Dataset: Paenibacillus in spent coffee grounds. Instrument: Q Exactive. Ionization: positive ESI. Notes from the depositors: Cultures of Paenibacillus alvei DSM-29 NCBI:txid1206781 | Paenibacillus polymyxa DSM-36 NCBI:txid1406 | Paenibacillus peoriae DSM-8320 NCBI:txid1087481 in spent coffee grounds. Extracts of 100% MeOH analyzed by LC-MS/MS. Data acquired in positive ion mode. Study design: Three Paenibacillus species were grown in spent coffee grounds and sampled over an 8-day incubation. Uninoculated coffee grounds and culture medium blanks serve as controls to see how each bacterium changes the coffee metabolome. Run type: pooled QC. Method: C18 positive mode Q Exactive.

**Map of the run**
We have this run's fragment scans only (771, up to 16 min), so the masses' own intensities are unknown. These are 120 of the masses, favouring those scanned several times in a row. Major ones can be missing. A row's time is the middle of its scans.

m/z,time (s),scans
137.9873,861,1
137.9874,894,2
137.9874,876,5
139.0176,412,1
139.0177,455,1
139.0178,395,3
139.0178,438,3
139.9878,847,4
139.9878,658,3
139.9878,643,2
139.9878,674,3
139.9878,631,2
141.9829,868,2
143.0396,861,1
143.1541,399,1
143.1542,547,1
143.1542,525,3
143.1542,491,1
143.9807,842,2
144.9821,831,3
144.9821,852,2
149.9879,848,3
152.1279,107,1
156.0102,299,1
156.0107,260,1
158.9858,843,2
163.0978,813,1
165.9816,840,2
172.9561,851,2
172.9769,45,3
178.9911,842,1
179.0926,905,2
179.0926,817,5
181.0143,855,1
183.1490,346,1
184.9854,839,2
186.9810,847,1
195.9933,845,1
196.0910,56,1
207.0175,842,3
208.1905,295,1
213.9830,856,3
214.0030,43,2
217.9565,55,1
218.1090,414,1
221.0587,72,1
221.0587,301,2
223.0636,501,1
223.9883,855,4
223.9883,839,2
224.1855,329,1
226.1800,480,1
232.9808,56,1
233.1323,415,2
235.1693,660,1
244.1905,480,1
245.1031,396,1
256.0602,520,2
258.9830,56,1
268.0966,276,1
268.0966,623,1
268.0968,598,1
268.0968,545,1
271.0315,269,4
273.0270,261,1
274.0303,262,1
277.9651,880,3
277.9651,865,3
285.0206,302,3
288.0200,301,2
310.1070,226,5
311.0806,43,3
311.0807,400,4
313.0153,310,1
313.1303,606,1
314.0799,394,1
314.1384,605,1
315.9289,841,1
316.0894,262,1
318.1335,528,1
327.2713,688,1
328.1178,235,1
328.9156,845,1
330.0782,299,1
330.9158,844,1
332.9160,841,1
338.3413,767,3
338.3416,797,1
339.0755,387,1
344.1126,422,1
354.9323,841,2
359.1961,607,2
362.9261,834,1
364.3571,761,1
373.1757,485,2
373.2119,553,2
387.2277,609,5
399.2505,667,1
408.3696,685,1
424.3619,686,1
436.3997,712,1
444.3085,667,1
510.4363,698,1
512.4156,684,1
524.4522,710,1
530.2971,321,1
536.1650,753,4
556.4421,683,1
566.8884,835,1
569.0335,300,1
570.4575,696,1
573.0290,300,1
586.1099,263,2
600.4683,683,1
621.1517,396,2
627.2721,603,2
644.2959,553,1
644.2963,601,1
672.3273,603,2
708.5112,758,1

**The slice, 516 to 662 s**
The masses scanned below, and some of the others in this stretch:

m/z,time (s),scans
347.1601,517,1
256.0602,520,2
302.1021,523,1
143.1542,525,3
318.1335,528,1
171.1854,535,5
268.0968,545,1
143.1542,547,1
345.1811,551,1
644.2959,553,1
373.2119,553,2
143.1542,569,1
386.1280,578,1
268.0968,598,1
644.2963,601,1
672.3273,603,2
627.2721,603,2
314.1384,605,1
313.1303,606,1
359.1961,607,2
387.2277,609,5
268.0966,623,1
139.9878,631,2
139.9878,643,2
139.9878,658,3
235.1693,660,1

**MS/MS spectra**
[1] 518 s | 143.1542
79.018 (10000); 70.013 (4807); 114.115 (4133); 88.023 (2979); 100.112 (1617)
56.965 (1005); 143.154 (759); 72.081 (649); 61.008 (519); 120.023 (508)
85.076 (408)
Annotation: Tentative composition C8H19N2+. The call may need more than this one scan. Much of the strong signal is not assigned to this ion.

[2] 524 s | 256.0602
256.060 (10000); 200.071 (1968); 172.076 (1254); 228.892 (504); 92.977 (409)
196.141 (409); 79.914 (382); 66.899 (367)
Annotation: Likely formula C14H9NO4 ([M+H]+, ion C14H10NO4+). This scan alone may not settle the call.
Chance of each structure:
  5,7-dihydroxy-3-pyridin-3-ylchromen-2-one, O=c1oc2cc(O)cc(O)c2cc1-c1cccnc1 as [M+H]+, p=20%
  5,7-dihydroxy-4-pyridin-4-ylchromen-2-one, O=c1cc(-c2ccncc2)c2c(O)cc(O)cc2o1 as [M+H]+, p=7%
  Nebicapone, O=C(Cc1ccccc1)c1cc(O)c(O)c([N+](=O)[O-])c1 as [M+H-H2O]+, p=5%
  not listed, p=68%
Peak formulas, by exact mass:
  256.060: C14H10NO4+ (precursor)
  200.071: C12H10NO2+
  172.076: C11H10NO+

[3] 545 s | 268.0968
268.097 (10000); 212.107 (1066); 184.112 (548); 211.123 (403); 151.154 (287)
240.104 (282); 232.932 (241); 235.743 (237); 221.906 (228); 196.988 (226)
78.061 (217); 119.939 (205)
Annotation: Composition C16H14NO3+; not identified further.

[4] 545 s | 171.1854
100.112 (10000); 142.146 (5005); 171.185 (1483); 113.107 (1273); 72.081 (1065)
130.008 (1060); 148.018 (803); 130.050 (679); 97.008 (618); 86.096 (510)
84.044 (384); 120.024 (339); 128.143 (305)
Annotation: Likely formula C10H22N2 ([M+H]+, ion C10H23N2+).
Peak formulas, by exact mass:
  171.185: C10H23N2+ (precursor)
  113.107: C6H13N2+
  100.112: C6H14N+
  86.096: C5H12N+
  72.081: C4H10N+

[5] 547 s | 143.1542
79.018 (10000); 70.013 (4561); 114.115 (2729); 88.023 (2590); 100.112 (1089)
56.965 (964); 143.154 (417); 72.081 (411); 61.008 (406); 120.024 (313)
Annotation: Tentative composition C8H19N2+. The call may need more than this one scan. Much of the strong signal is not assigned to this ion.

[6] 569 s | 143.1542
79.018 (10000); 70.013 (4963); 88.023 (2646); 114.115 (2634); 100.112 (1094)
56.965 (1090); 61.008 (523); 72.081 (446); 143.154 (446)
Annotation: Tentative composition C8H19N2+. The call may need more than this one scan. Much of the strong signal is not assigned to this ion.

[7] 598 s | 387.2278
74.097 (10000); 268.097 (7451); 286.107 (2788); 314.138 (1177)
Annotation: Likely formula C22H30N2O4 ([M+H]+, ion C22H31N2O4+).
Peak formulas, by exact mass:
  314.138: C18H20NO4+
  286.107: C16H16NO4+
  74.097: C4H12N+

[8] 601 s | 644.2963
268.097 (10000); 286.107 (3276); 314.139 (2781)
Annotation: Composition C36H42N3O8+; not identified further. Another ion of the same compound would help confirm this.
Peak formulas, by exact mass:
  314.139: C18H20NO4+
  286.107: C16H16NO4+
  268.097: C16H14NO3+

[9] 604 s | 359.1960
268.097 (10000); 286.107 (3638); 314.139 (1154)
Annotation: Tentative composition C20H27N2O4+. Much of the strong signal is not assigned to this ion.

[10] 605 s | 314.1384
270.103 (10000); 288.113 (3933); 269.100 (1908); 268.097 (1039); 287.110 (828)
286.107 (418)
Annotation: Composition C18H20NO4+; not identified further. Much of the strong signal is not assigned to this ion.

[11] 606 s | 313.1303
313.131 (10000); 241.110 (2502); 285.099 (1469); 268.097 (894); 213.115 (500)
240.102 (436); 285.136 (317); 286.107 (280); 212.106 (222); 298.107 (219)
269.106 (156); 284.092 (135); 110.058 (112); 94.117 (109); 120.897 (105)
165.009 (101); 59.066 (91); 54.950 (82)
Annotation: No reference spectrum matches. No formula scored well. Neutral losses: CO to 285.136, C2H4 to 285.099.

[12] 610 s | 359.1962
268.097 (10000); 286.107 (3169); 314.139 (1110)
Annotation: Tentative composition C20H27N2O4+. Much of the strong signal is not assigned to this ion.

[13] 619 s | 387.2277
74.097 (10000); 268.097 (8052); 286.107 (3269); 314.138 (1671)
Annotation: Likely formula C22H30N2O4 ([M+H]+, ion C22H31N2O4+).
Peak formulas, by exact mass:
  314.138: C18H20NO4+
  286.107: C16H16NO4+
  74.097: C4H12N+

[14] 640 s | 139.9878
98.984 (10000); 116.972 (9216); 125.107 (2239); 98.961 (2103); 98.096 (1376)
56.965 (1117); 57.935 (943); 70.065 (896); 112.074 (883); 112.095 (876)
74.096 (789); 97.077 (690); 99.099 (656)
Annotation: Likely inorganic or metal-containing ion.

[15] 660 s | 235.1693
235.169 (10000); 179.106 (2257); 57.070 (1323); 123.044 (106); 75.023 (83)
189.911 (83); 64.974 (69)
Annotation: [M+H]+ of C15H22O2, probably 3,5-Ditert-butyl-4-hydroxybenzaldehyde, CC(C)(C)c1cc(C=O)cc(C(C)(C)C)c1O.
Chance of each structure for C15H22O2 [M+H]+:
  3,5-Ditert-butyl-4-hydroxybenzaldehyde, CC(C)(C)c1cc(C=O)cc(C(C)(C)C)c1O, p=88%
  3,5-Di-tert-butylsalicylaldehyde, CC(C)(C)c1cc(C=O)c(O)c(C(C)(C)C)c1, p=6%
  not listed, p=6%
Peak formulas, by exact mass:
  235.169: C15H23O2+ (precursor)
  179.106: C11H15O2+ (*c1cc(C=O)cc(C(C)(C)C)c1O)
  123.044: C7H7O2+
  57.070: C4H9+ (*C(C)(C)C)

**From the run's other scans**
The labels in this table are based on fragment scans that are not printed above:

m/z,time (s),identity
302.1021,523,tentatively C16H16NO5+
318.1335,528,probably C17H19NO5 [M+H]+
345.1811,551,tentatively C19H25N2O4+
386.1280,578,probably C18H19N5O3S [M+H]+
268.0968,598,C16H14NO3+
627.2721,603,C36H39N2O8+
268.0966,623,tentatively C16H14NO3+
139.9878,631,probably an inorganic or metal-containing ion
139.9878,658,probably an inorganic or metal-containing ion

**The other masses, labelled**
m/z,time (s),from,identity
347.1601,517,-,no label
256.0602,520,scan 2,probably C14H9NO4 [M+H]+
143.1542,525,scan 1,tentatively C8H19N2+ (the spectrum may be mixed)
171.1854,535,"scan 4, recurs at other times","probably C10H22N2 [M+H]+ (perhaps background, or a peak's tail)"
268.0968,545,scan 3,probably C16H14NO3+
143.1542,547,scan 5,tentatively C8H19N2+ (the spectrum may be mixed)
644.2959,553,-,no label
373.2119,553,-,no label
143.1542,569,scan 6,tentatively C8H19N2+ (the spectrum may be mixed)
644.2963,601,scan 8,probably C36H42N3O8+
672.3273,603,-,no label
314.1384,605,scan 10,probably C18H20NO4+ (the spectrum may be mixed)
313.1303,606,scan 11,no label
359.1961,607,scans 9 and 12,tentatively C20H27N2O4+ (the spectrum may be mixed)
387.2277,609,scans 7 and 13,probably C22H30N2O4 [M+H]+
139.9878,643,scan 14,probably an inorganic or metal-containing ion
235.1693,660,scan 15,"likely 3,5-Ditert-butyl-4-hydroxybenzaldehyde, C15H22O2 [M+H]+, usually a lab contaminant"